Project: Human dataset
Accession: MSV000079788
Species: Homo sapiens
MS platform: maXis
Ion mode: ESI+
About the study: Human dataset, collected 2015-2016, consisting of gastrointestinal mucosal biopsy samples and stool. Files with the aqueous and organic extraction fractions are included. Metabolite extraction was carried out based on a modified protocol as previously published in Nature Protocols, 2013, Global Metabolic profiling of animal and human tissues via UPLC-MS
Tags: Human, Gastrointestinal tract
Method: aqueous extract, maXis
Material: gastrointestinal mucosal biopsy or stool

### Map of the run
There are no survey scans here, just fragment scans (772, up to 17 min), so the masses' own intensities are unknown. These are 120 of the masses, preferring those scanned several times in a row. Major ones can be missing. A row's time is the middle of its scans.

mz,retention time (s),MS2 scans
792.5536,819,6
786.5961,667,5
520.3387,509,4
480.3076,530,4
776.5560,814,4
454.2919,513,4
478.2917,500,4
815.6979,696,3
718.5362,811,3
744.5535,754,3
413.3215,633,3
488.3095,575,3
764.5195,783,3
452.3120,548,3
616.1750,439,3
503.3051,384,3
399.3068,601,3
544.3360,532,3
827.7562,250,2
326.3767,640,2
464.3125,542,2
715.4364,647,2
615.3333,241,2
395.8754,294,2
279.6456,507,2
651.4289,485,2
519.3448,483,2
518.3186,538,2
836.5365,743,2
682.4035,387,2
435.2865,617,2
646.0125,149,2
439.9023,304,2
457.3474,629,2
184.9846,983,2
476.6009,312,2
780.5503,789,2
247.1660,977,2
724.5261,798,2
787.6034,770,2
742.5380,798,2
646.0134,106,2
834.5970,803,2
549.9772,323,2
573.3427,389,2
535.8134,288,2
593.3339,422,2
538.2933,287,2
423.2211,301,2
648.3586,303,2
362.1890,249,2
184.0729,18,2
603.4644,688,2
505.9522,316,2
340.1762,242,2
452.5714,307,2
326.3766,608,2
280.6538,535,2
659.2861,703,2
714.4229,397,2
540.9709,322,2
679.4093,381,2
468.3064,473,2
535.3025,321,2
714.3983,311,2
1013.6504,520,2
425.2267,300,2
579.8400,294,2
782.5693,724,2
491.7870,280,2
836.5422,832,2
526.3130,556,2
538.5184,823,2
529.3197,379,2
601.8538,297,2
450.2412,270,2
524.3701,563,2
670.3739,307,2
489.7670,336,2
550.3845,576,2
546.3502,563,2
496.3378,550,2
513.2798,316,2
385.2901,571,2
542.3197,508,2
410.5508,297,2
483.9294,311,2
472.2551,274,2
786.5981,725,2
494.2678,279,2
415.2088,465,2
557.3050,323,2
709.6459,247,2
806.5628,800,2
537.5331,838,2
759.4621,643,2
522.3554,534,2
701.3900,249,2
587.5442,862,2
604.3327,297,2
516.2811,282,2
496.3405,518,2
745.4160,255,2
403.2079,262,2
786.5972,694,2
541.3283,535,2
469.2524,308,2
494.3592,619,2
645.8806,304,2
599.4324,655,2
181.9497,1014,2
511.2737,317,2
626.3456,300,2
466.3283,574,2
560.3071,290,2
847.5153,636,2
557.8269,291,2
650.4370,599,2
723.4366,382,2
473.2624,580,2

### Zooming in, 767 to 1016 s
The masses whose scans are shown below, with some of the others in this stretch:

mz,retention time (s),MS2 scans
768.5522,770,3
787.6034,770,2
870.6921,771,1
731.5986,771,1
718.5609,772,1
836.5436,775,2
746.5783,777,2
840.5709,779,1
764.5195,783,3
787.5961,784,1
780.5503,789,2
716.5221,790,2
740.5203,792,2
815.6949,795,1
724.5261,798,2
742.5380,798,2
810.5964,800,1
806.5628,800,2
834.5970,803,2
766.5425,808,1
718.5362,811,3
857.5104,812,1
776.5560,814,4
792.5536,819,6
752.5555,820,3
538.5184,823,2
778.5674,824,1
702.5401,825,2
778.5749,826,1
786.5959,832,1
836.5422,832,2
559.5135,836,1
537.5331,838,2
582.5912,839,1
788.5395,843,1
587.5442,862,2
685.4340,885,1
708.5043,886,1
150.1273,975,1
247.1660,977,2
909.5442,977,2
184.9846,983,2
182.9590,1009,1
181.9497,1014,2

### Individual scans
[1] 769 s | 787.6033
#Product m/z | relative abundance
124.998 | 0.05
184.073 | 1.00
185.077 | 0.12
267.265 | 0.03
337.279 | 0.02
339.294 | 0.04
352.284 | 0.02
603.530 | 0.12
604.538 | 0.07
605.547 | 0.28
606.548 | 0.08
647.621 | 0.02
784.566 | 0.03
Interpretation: The ion is C44H85NO8P+. Confidence 0.94. Likely class: Glycerophospholipids. The selected precursor is its M+1 isotope peak.

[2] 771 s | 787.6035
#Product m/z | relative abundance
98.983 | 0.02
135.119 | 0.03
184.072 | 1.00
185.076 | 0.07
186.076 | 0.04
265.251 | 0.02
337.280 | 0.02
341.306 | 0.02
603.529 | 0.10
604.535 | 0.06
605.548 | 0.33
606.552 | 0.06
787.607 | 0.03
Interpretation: Ion formula probably C44H85NO8P+. Confidence 0.84. Likely class: Glycerophospholipids. The selected precursor is its M+1 isotope peak.

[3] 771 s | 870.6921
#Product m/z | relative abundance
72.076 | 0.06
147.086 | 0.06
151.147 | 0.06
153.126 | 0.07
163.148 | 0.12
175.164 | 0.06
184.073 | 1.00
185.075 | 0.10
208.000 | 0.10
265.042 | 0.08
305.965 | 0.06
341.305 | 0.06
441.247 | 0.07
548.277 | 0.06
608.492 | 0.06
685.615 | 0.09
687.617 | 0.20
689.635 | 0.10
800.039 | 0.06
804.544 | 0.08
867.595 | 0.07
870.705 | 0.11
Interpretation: Level 3: PC 42:2 | C50H96NO8P | [M+H]+. Only the total of carbons and double bonds is known.

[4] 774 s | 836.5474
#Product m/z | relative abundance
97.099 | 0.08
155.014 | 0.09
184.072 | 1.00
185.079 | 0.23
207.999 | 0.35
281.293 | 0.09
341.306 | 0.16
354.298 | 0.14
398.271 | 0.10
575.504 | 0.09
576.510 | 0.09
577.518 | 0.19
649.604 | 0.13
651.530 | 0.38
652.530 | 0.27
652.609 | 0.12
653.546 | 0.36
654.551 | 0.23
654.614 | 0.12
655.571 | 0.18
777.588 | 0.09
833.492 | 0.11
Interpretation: C46H79NO10P+; most likely C46H78NO10P as [M+H]+. No structure assigned. Confidence 0.85. Likely class: Glycerophospholipids. A better scan would help confirm this.

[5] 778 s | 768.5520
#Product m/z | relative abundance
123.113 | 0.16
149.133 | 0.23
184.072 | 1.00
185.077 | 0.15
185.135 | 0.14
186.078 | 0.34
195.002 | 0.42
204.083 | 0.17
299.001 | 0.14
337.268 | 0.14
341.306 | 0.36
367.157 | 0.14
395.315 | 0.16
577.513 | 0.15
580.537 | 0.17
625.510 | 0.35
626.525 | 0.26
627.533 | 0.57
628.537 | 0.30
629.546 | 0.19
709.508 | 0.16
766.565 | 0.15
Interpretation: Ion formula probably C43H79NO8P+. Confidence 0.88. Likely class: Glycerophospholipids.

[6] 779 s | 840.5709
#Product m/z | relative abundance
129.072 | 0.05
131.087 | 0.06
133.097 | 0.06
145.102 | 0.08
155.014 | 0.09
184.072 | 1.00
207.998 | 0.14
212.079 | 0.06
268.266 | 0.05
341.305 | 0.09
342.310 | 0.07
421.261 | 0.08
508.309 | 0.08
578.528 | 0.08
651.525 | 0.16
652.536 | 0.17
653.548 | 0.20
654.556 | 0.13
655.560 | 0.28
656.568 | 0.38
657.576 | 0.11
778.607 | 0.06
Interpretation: C46H83NO10P+; most likely C46H82NO10P as [M+H]+. No structure assigned. Confidence 0.94.

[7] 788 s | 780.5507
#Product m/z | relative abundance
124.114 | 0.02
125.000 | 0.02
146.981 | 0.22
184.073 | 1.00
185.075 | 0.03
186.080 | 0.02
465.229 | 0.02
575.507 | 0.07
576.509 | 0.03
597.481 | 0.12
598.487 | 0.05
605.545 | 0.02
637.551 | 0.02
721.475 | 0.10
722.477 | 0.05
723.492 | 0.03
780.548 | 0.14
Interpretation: Ion formula probably C42H80NNaO8P+. Confidence 0.62.

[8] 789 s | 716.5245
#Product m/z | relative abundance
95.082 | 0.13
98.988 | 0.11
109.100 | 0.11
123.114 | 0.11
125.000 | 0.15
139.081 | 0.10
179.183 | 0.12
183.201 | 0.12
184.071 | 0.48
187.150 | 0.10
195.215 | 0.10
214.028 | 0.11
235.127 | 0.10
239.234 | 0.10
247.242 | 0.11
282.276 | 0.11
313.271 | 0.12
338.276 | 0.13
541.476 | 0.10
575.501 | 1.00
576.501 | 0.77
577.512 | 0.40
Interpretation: Peaks explained: 575.501 C37H67O4+, 313.271 C19H37O3+, 184.071 C5H15NO4P+, 125.000 C2H6O4P+. Ion formula probably C39H75NO8P+. Confidence 0.86.

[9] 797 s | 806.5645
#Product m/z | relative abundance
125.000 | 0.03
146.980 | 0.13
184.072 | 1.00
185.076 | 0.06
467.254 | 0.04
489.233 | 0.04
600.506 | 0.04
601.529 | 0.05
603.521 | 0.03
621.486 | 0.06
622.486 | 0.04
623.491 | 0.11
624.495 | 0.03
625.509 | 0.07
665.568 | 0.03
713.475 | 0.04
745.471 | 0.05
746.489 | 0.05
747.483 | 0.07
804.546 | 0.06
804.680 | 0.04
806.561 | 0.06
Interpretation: C46H81NO8P+; most likely C46H80NO8P as [M+H]+. No structure assigned. Confidence 0.89.

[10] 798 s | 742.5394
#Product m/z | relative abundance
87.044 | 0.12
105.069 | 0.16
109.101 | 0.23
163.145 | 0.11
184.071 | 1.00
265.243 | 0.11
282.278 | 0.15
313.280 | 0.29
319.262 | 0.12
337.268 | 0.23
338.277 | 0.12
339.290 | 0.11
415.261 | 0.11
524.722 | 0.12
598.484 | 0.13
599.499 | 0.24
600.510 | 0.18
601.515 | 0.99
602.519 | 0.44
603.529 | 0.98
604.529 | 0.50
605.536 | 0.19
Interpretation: Ion formula probably C41H77NO8P+. Confidence 0.78. Likely class: Glycerophospholipids.

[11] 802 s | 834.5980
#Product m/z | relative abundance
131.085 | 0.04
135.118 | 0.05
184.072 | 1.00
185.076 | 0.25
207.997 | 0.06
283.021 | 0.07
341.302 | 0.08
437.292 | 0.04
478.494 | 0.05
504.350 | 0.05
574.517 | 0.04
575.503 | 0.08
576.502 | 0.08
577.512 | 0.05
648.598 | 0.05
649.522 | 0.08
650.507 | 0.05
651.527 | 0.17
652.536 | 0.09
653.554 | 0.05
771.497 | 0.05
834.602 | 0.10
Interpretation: Assigned product ions: 652.536 C39H75NO4P+, 575.503 C37H67O4+, 184.072 C5H15NO4P+. C48H85NO8P+; most likely C48H84NO8P as [M+H]+. No structure assigned. Confidence 0.97. Likely class: Glycerophospholipids.

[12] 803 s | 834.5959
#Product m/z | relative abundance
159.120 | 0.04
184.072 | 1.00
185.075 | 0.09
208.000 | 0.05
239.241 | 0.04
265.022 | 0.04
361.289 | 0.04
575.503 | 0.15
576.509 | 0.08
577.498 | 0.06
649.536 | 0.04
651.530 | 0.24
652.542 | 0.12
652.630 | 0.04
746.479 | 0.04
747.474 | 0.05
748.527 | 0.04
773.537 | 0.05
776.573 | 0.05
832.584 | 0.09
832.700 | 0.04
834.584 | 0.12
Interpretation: Fragments: 748.527 C43H75NO7P+, 575.503 C37H67O4+, 208.000 C5H7NO6P+, 184.072 C5H15NO4P+. phosphatidylcholine; PC 40:6; C48H84NO8P; [M+H]+. Only the total of carbons and double bonds is known.

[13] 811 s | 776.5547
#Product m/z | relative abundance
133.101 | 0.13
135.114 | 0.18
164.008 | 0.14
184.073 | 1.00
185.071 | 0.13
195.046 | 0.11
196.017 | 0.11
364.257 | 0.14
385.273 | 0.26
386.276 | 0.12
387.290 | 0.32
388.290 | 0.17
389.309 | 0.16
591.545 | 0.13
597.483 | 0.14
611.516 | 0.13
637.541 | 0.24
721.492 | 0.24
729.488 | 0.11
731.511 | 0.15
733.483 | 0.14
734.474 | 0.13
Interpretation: Ion formula probably C45H79NO7P+. Confidence 0.56.

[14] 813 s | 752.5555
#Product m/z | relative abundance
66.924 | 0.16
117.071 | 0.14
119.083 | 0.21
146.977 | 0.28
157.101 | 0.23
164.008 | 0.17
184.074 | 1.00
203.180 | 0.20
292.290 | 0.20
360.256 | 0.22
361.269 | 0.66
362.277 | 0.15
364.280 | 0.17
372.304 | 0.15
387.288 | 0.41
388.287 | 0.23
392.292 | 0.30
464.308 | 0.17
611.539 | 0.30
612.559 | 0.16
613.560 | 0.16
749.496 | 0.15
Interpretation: Fragments: 611.539 C41H71O3+, 387.288 C25H39O3+, 203.180 C15H23+, 157.101 C12H13+. Ion formula probably C43H79NO7P+. Confidence 0.80.

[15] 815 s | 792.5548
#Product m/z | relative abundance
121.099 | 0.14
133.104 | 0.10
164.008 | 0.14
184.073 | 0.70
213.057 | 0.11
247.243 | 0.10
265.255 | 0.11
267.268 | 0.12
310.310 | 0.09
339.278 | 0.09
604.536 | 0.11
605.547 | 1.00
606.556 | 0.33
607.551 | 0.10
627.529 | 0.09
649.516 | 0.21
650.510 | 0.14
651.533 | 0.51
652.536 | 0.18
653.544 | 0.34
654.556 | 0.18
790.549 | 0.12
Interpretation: Fragments: 605.547 C39H73O4+, 267.268 C18H35O+, 247.243 C18H31+, 184.073 C5H15NO4P+. Ion formula probably C45H79NO8P+. Confidence 0.74.

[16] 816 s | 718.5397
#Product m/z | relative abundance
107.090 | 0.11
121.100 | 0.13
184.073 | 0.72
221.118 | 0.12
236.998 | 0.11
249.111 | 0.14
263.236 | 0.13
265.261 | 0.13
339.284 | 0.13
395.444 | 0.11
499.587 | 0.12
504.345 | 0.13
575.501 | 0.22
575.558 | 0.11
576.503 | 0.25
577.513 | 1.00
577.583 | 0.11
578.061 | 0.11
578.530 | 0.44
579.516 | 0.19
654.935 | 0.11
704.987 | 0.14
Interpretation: Ion formula probably C39H77NO8P+. Confidence 0.84. Likely class: Glycerophospholipids.

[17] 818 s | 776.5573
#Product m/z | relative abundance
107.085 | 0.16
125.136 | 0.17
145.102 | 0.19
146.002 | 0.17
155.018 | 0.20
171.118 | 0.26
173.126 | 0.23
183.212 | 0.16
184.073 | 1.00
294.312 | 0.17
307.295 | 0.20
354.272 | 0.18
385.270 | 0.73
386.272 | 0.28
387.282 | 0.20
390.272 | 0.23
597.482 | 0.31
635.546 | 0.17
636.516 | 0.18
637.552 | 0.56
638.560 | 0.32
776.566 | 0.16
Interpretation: Assigned ions: 637.552 C43H73O3+, 294.312 C20H40N+, 184.073 C5H15NO4P+, 145.102 C11H13+. Ion formula probably C45H79NO7P+. Confidence 0.74. Likely class: Glycerophospholipids.

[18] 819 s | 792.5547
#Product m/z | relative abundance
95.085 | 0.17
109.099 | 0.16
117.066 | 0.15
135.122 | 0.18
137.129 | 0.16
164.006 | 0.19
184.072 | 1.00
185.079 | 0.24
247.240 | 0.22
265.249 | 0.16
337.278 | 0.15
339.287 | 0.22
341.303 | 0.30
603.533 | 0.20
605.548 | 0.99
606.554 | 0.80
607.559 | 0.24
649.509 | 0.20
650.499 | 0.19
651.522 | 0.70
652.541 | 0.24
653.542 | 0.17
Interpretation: Fragment formulas: 605.548 C39H73O4+, 184.072 C5H15NO4P+. Probably PE 40:6, C45H78NO8P, as [M+H]+. Confidence 0.74.

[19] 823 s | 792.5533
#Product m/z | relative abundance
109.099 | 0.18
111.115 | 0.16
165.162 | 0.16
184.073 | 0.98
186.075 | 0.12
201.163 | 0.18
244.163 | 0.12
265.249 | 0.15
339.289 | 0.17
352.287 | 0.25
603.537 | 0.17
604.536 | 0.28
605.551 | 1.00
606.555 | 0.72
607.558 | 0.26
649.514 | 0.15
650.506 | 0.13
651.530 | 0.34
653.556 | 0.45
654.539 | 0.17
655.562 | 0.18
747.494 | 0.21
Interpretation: Assigned ions: 747.494 C43H72O8P+, 655.562 C43H75O4+, 201.163 C15H21+, 184.073 C5H15NO4P+. Ion formula probably C45H79NO8P+. Confidence 0.74.

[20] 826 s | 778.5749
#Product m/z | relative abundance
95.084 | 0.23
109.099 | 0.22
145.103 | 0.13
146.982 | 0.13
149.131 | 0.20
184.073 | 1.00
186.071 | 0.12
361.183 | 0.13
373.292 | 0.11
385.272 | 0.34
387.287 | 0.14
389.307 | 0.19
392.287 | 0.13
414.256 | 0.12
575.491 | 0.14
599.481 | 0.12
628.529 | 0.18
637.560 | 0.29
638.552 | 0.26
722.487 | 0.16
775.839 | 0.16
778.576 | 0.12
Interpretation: The ion is C45H81NO7P+. Confidence 0.96. Likely class: Glycerophospholipids. A better scan would help confirm this.

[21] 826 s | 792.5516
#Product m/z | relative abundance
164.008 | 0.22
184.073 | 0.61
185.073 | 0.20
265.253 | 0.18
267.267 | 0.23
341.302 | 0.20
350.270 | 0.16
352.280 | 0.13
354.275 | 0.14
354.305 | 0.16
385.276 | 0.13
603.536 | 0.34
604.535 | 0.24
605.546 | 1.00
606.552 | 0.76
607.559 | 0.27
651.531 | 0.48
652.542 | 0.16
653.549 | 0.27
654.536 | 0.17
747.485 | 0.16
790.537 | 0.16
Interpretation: Ion formula probably C45H79NO8P+. Confidence 0.78.

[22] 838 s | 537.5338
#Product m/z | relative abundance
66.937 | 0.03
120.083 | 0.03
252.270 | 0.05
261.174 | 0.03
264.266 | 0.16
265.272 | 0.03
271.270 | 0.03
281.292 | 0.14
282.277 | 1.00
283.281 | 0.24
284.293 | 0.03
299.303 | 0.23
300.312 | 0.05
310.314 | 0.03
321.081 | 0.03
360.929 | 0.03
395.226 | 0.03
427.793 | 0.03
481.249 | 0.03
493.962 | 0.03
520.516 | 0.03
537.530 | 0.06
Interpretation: Ion formula probably C34H69N2O2+. Confidence 0.63.
Candidates for C34H68N2O2 [M+H]+, with the chance of each: 0.33 N-[2-(hexadecanoylamino)ethyl]hexadecanamide, CCCCCCCCCCCCCCCC(=O)NCCNC(=O)CCCCCCCCCCCCCCC; 0.04 N-(2-aminoethyl)-N-hexadecanoylhexadecanamide, CCCCCCCCCCCCCCCC(=O)N(CCN)C(=O)CCCCCCCCCCCCCCC; 0.63 not listed

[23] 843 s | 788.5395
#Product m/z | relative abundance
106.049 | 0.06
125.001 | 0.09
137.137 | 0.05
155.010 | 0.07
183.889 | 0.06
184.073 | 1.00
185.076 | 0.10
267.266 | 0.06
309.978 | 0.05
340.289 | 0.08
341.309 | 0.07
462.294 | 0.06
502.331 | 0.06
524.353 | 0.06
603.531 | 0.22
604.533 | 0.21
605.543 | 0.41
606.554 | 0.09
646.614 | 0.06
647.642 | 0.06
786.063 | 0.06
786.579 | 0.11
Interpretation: Fragments: 603.531 C39H71O4+, 184.073 C5H15NO4P+. Tentatively the lipid PS 36:2 (C42H78NO10P, [M+H]+). Confidence 0.56.

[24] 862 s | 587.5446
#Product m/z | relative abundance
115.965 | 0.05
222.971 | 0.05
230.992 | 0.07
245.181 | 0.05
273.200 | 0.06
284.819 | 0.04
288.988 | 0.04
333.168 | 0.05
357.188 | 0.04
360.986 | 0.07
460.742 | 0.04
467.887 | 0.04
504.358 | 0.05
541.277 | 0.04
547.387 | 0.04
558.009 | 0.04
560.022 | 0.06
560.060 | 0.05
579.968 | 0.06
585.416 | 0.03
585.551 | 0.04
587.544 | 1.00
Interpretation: Ion formula probably C36H72N2NaO2+. Another ion of the same compound would help confirm this.

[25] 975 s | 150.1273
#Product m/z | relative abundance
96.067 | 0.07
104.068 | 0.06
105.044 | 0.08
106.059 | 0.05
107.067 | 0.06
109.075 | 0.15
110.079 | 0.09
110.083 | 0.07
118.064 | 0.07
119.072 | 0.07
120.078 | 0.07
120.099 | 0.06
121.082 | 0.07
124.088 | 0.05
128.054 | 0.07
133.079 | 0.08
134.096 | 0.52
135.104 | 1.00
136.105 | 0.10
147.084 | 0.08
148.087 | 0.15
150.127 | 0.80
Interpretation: The ion is C10H16N+. Confidence 0.98.

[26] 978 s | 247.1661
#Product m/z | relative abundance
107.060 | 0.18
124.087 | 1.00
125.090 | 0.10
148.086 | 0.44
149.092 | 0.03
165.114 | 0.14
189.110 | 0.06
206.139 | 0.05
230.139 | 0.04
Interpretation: Fragment formulas: 230.139 C12H16N5+, 206.139 C10H16N5+, 165.114 C8H13N4+, 148.086 C8H10N3+, 124.087 C6H10N3+, 107.060 C6H7N2+. Ion formula probably C12H19N6+. Confidence 0.74.

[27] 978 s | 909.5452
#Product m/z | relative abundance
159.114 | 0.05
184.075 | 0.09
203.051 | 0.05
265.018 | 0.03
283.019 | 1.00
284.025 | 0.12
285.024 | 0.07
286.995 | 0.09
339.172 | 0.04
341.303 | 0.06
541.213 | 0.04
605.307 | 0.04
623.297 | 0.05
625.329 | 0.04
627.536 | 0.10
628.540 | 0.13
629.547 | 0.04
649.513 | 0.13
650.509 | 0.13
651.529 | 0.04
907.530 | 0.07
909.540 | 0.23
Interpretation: Probably PI 38:4, C47H83O13P, as [M+Na]+. Confidence 0.74.

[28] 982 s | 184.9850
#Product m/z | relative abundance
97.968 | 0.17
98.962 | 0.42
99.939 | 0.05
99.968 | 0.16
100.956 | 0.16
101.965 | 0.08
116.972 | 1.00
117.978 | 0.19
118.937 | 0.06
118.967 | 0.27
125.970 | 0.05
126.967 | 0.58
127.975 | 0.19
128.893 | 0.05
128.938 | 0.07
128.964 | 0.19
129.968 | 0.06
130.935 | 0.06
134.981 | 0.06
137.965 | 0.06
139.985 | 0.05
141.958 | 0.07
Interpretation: Likely inorganic or metal-containing ion. Confidence 0.80.

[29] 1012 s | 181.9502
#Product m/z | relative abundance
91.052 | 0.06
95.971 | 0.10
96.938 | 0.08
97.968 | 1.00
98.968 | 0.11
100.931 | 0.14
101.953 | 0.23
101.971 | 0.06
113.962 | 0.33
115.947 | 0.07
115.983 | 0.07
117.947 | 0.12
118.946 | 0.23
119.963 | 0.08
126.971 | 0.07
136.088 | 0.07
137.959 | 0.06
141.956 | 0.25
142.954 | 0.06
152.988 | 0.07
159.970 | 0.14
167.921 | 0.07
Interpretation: Likely inorganic or metal-containing ion. Confidence 0.80.

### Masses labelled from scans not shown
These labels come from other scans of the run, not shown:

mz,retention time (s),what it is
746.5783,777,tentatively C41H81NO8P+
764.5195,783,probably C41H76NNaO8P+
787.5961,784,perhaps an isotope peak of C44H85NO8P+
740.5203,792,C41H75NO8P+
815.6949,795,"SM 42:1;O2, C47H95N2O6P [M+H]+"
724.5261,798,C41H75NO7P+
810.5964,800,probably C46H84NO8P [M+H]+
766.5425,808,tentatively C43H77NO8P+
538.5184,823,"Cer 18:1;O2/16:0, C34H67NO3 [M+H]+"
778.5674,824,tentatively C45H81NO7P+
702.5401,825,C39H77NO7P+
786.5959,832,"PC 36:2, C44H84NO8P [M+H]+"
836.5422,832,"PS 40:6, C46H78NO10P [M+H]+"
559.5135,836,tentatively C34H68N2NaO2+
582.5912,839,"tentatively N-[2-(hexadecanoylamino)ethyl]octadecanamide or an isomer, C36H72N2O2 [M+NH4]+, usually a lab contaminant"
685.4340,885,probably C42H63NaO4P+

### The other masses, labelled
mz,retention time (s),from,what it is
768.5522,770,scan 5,tentatively C43H79NO8P+
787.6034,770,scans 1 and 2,perhaps an isotope peak of C44H85NO8P+
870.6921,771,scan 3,"PC 42:2, C50H96NO8P [M+H]+"
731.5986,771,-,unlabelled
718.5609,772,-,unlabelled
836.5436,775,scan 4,probably C46H78NO10P [M+H]+
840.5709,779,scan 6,probably C46H82NO10P [M+H]+
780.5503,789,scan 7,tentatively C42H80NNaO8P+
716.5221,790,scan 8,tentatively C39H75NO8P+
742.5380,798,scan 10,tentatively C41H77NO8P+
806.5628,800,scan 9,probably C46H80NO8P [M+H]+
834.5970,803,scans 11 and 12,"PC 40:6, C48H84NO8P [M+H]+"
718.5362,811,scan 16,tentatively C39H77NO8P+
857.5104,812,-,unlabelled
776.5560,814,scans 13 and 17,tentatively C45H79NO7P+
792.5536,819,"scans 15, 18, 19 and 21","likely PE 40:6, C45H78NO8P [M+H]+"
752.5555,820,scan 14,tentatively C43H79NO7P+
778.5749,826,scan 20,probably C45H81NO7P+
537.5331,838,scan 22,tentatively C34H69N2O2+
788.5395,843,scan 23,"tentatively PS 36:2, C42H78NO10P [M+H]+"
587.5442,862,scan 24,tentatively C36H72N2NaO2+
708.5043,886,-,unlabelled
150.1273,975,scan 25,C10H16N+
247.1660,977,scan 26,tentatively C12H19N6+
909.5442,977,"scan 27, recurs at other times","likely PI 38:4, C47H83O13P [M+Na]+ (perhaps background, or a peak's tail)"
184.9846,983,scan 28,probably an inorganic or metal-containing ion
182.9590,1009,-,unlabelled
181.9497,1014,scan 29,probably an inorganic or metal-containing ion